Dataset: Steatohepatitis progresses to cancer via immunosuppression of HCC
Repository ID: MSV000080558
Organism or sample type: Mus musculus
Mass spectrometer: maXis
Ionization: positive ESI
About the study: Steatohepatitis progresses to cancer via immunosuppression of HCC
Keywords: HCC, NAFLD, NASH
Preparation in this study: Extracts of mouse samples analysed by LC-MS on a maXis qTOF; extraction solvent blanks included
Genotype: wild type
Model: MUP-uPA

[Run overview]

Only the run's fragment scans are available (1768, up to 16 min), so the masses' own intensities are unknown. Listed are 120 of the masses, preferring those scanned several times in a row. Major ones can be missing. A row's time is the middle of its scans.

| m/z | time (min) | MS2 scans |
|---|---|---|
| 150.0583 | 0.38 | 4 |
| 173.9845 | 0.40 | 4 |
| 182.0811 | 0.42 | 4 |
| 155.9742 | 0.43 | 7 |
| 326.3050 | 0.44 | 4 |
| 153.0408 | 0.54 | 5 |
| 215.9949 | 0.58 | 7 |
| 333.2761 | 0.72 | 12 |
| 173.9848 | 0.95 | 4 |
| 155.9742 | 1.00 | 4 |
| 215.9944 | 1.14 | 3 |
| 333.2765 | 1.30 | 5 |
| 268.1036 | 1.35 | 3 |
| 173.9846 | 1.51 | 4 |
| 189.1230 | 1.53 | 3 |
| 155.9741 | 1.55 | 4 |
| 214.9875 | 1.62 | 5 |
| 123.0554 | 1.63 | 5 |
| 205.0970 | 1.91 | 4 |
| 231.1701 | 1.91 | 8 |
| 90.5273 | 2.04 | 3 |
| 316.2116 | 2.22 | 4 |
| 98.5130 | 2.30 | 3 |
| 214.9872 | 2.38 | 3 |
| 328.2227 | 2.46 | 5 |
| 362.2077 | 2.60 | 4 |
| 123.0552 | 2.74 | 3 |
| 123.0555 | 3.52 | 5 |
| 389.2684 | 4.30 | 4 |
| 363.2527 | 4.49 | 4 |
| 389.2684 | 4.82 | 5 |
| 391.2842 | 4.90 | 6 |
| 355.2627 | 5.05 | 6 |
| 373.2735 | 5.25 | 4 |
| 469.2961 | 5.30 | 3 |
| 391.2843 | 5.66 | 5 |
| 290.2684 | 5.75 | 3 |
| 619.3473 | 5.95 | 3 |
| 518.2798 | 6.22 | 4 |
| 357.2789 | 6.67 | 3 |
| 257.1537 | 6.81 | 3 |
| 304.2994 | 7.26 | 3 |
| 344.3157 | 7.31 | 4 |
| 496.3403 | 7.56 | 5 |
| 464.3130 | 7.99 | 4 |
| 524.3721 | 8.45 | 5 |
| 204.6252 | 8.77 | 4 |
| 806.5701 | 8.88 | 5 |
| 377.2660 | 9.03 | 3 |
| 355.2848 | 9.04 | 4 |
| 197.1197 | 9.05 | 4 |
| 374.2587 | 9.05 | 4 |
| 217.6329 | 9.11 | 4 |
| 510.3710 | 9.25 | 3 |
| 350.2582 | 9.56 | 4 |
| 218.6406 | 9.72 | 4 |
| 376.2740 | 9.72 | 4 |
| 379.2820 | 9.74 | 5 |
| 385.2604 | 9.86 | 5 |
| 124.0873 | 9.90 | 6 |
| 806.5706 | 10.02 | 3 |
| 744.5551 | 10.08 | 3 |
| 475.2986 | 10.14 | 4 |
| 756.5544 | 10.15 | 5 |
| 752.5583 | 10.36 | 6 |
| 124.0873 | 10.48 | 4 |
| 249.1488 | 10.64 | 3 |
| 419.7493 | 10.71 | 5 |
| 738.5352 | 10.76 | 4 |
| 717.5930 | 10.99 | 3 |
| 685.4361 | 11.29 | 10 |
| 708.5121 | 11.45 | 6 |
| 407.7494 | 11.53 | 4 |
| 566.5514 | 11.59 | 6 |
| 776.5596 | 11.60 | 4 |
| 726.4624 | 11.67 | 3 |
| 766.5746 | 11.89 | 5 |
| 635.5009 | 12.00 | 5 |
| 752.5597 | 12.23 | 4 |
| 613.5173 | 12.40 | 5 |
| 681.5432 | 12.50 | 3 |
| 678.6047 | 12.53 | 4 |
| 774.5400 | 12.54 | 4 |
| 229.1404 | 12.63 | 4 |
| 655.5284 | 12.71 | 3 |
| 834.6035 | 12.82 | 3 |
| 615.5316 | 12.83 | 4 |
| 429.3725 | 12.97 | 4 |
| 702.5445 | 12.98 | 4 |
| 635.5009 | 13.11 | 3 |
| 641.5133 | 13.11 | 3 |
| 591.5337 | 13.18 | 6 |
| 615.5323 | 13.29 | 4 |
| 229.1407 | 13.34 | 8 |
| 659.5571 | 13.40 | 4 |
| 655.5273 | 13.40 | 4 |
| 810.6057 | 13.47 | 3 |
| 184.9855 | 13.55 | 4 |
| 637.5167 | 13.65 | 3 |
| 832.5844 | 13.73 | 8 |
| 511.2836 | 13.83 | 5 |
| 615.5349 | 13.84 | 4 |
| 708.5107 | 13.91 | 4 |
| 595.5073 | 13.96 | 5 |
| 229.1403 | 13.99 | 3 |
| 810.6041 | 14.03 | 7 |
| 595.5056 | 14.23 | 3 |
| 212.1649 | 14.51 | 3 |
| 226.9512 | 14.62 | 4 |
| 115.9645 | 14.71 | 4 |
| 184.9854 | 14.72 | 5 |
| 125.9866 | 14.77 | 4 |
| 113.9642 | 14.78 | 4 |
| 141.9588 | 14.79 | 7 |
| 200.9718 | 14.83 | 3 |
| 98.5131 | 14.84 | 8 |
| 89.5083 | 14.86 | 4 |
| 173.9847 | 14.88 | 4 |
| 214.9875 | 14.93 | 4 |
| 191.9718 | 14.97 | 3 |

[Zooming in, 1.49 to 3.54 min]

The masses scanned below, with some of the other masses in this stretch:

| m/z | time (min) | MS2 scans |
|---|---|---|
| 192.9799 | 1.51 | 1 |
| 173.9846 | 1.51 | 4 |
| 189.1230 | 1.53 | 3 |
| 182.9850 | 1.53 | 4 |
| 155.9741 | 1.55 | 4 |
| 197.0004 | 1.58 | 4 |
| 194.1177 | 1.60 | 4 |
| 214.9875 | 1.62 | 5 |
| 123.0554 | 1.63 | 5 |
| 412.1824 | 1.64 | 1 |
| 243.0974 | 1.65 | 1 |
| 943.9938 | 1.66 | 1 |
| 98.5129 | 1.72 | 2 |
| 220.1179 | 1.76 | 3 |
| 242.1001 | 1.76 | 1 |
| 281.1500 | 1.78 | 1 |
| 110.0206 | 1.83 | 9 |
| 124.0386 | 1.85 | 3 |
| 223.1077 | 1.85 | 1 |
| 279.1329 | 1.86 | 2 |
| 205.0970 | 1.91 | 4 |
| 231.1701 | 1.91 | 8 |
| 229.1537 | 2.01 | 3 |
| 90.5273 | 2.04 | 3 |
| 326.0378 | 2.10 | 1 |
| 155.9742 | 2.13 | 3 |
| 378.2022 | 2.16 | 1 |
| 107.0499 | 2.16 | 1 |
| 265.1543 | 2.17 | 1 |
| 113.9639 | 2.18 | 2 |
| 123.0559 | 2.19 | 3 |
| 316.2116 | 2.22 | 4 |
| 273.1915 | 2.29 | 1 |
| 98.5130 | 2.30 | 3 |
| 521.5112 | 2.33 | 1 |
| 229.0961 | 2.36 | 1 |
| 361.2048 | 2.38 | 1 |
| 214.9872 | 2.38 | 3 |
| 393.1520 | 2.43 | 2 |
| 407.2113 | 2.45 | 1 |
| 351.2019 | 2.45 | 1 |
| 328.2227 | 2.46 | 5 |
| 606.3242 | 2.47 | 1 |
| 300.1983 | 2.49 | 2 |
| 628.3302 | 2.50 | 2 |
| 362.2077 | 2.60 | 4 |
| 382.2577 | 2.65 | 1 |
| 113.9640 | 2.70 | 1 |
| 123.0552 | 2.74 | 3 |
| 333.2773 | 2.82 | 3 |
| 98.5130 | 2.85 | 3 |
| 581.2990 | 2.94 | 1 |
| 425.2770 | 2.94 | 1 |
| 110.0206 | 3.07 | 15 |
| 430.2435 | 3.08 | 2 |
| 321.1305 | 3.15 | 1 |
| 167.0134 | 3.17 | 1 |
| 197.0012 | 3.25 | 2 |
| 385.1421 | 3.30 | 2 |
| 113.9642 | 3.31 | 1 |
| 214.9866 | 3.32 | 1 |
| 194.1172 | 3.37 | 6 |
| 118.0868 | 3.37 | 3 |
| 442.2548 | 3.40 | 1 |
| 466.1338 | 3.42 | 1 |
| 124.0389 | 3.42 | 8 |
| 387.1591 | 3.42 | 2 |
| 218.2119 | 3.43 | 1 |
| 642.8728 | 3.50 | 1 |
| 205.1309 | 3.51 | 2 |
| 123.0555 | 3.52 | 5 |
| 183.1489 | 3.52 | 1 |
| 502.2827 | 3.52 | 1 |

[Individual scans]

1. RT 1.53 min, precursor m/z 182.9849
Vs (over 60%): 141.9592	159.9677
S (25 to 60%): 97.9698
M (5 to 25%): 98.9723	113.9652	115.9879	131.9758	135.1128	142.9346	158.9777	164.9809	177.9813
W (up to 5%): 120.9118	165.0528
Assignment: Likely inorganic or metal-containing ion.

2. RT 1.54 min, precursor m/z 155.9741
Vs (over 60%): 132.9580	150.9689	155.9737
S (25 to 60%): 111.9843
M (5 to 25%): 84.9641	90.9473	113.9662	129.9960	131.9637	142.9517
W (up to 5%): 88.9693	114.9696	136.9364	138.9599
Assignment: Likely inorganic or metal-containing ion.

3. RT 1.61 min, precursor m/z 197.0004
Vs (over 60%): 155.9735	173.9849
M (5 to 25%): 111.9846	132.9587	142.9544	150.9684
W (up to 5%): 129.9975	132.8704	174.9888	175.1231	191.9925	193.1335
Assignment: Likely inorganic or metal-containing ion.

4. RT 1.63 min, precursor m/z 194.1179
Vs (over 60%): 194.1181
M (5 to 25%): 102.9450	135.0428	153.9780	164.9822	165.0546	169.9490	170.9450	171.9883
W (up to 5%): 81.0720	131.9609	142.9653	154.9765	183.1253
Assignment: Tentative composition C11H16NO2+.

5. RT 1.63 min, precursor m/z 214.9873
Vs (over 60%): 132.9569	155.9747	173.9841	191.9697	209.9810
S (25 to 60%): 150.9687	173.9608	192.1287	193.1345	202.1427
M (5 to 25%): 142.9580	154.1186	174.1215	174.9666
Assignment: Likely inorganic or metal-containing ion.

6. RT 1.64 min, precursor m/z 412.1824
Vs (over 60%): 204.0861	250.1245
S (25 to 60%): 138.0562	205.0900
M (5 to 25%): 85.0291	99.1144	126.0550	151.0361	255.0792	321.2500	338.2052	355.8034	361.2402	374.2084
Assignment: Ion C16H30NO11+, likely [M+H]+ of C16H29NO11; structure open.

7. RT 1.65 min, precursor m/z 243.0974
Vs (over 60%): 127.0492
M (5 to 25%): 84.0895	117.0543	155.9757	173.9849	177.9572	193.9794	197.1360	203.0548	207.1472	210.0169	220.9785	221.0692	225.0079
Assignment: Tentative composition C10H15N2O5+.
Peak formulas, by exact mass: 127.0492: C5H7N2O2+ (C5H8O3 lost); 117.0543: C5H9O3+ (C5H6N2O2 lost)
Candidates for C10H14N2O5 [M+H]+, with the chance of each: Thymidine, Cc1cn(C2CC(O)C(CO)O2)c(=O)[nH]c1=O (0.22); Cc1cn(C2OCC(O)C2CO)c(=O)nc1O (0.03); other (0.75)

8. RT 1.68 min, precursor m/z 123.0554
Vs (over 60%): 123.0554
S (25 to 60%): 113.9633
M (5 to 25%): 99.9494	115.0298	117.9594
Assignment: Tentative composition C6H7N2O+. A better scan would help confirm this.

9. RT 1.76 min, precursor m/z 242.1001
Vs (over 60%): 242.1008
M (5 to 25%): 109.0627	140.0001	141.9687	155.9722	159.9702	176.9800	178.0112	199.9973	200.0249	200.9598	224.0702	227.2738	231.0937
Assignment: Tentative composition C11H16NO5+. A better scan would help confirm this. Some main peaks are unassigned, so the spectrum may be mixed.

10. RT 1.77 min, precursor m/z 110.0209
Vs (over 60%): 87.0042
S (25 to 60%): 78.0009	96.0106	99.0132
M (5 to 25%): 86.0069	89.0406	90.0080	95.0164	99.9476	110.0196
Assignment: Likely inorganic or metal-containing ion.

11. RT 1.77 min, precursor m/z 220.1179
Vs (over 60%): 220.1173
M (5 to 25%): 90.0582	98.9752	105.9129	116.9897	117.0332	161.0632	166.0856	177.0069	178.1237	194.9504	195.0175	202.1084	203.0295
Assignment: Tentative composition C9H18NO5+.

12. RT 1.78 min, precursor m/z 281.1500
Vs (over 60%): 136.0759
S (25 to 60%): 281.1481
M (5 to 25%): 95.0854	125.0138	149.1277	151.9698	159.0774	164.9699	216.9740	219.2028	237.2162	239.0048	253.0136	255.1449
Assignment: Ion C14H21N2O4+, likely [M+H]+ of C14H20N2O4; structure open. Class: Carboxylic acids and derivatives.
Peak formulas, by exact mass: 281.1481: C14H21N2O4+ (precursor); 159.0774: C6H11N2O3+ (C8H10O lost); 149.1277: C6H17N2O2+ (C8H4O2 lost); 136.0759: C8H10NO+ (C6H11NO3 lost); 95.0854: C7H11+ (C7H10N2O4 lost)

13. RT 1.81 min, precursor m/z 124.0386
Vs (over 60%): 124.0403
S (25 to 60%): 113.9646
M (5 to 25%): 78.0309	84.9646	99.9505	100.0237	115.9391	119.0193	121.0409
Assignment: Tentative composition C6H6NO2+. A better scan would help confirm this.

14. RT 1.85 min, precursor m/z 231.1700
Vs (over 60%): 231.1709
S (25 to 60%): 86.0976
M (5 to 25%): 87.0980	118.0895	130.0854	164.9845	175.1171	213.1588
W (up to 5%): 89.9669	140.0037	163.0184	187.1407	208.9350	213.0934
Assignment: Ion C11H23N2O3+, likely [M+H]+ of C11H22N2O3; structure open. Class: Carboxylic acids and derivatives.
Peak formulas, by exact mass: 231.1709: C11H23N2O3+ (precursor); 213.1588: C11H21N2O2+ (H2O lost); 130.0854: C6H12NO2+ (C5H11NO lost); 86.0976: C5H12N+ (C6H11NO3 lost)

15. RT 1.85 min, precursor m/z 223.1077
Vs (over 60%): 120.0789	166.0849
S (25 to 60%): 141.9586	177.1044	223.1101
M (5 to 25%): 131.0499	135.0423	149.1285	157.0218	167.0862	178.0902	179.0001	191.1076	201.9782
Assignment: [M+H]+ of C11H14N2O3; a weak lead is Glycyl-phenylalanine, NCC(=O)NC(Cc1ccccc1)C(=O)O or something close to it. Class: Carboxylic acids and derivatives.
Peak formulas, by exact mass: 166.0849: C9H12NO2+ (C2H3NO lost); 135.0423: C8H7O2+ (C3H8N2O lost); 131.0499: C9H7O+ (C2H8N2O2 lost); 120.0789: C8H10N+ (C3H5NO3 lost)

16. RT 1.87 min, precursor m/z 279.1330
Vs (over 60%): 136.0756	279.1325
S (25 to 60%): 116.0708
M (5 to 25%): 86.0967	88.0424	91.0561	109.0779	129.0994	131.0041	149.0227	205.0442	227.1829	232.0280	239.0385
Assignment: [M+H]+ of C14H18N2O4; a weak lead is tyrosyl-proline, NC(Cc1ccc(O)cc1)C(=O)N1CCCC1C(=O)O or something close to it. Class: Carboxylic acids and derivatives.
Peak formulas, by exact mass: 279.1325: C14H19N2O4+ (precursor); 149.0227: C8H5O3+ (C6H14N2O lost); 136.0756: C8H10NO+ (C6H9NO3 lost); 116.0708: C5H10NO2+ (C9H9NO2 lost); 86.0967: C5H12N+ (C9H7NO4 lost)
Candidates for C14H18N2O4 [M+H]+, with the chance of each: tyrosyl-proline, NC(Cc1ccc(O)cc1)C(=O)N1CCCC1C(=O)O (0.32); other (0.68)

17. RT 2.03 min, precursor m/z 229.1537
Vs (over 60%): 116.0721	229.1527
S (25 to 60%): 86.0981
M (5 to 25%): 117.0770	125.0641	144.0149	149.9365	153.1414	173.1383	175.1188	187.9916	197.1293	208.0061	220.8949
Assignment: Tentative composition C11H21N2O3+.

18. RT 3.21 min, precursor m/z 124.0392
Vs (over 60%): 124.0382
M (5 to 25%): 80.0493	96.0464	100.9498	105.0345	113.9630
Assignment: Tentative composition C6H6NO2+.

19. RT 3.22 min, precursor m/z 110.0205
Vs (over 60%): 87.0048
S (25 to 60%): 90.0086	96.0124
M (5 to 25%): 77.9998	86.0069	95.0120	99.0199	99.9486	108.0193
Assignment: Likely inorganic or metal-containing ion. A better scan would help confirm this.

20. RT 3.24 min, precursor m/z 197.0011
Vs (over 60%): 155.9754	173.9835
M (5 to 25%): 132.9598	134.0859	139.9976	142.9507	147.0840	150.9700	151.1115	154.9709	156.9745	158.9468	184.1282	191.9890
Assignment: Likely inorganic or metal-containing ion.

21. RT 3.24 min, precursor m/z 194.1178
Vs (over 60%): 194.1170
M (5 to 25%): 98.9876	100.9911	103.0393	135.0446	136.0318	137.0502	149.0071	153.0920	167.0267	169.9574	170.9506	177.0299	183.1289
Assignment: Tentative composition C11H16NO2+. A better scan would help confirm this.

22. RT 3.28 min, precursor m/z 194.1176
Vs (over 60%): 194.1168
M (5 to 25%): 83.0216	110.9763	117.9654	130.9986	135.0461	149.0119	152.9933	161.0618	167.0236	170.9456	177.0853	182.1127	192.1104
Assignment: Tentative composition C11H16NO2+. A better scan would help confirm this.

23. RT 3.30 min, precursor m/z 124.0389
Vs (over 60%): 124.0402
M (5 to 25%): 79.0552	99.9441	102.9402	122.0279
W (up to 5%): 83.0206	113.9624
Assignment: Tentative composition C6H6NO2+. A better scan would help confirm this.

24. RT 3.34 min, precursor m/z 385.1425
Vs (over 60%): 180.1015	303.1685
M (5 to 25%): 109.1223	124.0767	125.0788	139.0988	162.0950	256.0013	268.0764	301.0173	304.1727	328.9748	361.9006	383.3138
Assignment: Tentative composition C17H25N2O6S+. A better scan would help confirm this.
Peak formulas, by exact mass: 303.1685: C17H23N2O3+ (H2O3S lost); 268.0764: C16H14NOS+; 180.1015: C10H14NO2+; 162.0950: C7H16NOS+; 124.0767: C7H10NO+

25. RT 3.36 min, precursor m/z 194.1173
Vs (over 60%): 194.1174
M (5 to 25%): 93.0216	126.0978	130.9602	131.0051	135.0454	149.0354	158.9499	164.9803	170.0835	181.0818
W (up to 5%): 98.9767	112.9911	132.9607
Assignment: Tentative composition C11H16NO2+.

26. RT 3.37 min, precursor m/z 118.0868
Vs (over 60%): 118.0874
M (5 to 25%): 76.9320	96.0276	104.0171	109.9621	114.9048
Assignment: Tentative composition C5H12NO2+.

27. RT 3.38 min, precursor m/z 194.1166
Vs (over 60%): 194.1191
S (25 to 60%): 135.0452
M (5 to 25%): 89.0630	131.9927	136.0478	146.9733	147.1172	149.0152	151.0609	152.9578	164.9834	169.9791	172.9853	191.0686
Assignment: Tentative composition C11H16NO2+. A better scan would help confirm this.

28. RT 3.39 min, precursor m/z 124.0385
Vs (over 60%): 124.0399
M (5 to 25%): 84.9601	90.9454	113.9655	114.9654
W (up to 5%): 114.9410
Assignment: The ion is C6H6NO2+. A better scan would help confirm this.

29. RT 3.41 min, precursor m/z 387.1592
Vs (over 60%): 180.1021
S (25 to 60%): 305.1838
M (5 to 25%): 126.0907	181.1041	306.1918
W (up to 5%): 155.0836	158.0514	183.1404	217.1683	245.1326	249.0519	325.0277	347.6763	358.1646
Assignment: Formula candidates: C17H27N2O6S+, score 0.08.

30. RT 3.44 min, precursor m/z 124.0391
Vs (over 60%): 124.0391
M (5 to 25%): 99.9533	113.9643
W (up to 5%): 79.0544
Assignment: The ion is C6H6NO2+. A better scan would help confirm this.

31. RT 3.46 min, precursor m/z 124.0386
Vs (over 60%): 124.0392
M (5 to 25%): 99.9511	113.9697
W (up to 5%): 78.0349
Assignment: Tentative composition C6H6NO2+.

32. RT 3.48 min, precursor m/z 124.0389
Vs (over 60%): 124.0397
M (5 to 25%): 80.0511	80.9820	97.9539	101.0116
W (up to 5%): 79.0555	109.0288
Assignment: Tentative composition C6H6NO2+. A better scan would help confirm this.

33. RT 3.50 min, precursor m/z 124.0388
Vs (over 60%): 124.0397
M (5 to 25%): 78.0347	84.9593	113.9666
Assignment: Tentative composition C6H6NO2+.

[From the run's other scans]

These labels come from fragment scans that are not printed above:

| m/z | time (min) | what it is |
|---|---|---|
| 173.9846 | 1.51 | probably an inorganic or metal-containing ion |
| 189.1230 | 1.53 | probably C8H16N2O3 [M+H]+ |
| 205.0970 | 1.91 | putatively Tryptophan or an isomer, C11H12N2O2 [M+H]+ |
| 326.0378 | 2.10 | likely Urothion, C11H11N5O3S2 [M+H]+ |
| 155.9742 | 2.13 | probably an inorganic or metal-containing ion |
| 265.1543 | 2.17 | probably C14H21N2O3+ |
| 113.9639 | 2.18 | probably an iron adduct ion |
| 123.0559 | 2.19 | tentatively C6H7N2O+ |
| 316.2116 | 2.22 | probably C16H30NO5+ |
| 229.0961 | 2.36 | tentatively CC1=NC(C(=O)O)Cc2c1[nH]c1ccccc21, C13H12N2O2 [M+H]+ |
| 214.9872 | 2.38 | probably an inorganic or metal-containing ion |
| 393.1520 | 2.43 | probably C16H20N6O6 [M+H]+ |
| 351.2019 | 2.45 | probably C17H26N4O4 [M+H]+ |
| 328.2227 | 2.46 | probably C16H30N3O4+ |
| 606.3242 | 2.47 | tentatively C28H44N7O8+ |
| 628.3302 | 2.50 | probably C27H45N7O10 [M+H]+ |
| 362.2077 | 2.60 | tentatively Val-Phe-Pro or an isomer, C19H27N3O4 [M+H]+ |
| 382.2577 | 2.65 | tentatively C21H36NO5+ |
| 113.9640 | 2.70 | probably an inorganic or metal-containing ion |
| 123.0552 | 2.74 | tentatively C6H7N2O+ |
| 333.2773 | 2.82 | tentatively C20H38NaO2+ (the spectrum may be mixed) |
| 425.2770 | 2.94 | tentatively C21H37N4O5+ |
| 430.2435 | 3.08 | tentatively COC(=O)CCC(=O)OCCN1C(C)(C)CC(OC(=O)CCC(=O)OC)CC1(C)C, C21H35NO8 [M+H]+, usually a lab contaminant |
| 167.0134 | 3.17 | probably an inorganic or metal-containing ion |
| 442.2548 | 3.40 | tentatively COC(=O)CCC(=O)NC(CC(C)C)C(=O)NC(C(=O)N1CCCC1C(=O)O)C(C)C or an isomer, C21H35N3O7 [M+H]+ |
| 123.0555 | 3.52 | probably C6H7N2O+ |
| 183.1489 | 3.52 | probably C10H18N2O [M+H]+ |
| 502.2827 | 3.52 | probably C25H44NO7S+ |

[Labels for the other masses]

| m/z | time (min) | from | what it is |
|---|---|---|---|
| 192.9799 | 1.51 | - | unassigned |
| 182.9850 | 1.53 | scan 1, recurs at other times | probably an inorganic or metal-containing ion (perhaps background, or a peak's tail) |
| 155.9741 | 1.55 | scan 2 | probably an inorganic or metal-containing ion |
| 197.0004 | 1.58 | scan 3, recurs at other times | probably an inorganic or metal-containing ion (perhaps background, or a peak's tail) |
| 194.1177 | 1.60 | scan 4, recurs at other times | tentatively C11H16NO2+ (perhaps background, or a peak's tail) |
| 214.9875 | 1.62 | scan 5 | probably an inorganic or metal-containing ion |
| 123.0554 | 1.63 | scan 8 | tentatively C6H7N2O+ |
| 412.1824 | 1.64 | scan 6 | probably C16H29NO11 [M+H]+ |
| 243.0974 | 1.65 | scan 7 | tentatively C10H15N2O5+ |
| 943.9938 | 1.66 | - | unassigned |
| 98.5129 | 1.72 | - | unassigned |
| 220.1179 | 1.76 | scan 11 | tentatively C9H18NO5+ |
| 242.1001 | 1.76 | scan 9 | tentatively C11H16NO5+ (the spectrum may be mixed) |
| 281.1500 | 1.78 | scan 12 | probably C14H20N2O4 [M+H]+ |
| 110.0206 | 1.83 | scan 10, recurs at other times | probably an inorganic or metal-containing ion (perhaps background, or a peak's tail) |
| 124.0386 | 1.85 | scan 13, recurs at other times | tentatively C6H6NO2+ (perhaps background, or a peak's tail) |
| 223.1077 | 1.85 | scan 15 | tentatively Glycyl-phenylalanine or an isomer, C11H14N2O3 [M+H]+ |
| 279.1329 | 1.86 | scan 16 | tentatively tyrosyl-proline or an isomer, C14H18N2O4 [M+H]+ |
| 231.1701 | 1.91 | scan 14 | probably C11H22N2O3 [M+H]+ |
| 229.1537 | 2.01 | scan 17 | tentatively C11H21N2O3+ |
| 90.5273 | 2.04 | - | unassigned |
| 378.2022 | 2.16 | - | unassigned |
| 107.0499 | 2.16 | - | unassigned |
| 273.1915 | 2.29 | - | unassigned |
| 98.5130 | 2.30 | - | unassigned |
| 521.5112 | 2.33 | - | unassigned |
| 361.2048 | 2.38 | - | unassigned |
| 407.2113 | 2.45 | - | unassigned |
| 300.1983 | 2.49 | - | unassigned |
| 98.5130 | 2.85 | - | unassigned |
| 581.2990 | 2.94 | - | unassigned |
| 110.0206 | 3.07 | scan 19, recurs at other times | probably an inorganic or metal-containing ion (perhaps background, or a peak's tail) |
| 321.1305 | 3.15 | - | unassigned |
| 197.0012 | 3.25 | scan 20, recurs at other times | probably an inorganic or metal-containing ion (perhaps background, or a peak's tail) |
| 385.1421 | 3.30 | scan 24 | tentatively C17H25N2O6S+ |
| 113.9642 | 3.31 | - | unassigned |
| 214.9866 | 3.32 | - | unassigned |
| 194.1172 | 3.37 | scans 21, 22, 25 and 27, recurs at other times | tentatively C11H16NO2+ (perhaps background, or a peak's tail) |
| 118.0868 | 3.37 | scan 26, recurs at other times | tentatively C5H12NO2+ (perhaps background, or a peak's tail) |
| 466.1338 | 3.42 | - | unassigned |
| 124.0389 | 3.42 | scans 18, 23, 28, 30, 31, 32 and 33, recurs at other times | tentatively C6H6NO2+ (perhaps background, or a peak's tail) |
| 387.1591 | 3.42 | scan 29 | unassigned |
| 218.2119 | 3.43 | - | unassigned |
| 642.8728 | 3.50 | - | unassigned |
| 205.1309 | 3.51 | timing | probably [M+Na]+ of the molecule that gives 183.1489 (C10H18N2O) |

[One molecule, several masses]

- At 3.52 min, 2 masses probably come from one molecule, C10H18N2O: 183.1489 [M+H]+ and 205.1309 [M+Na]+.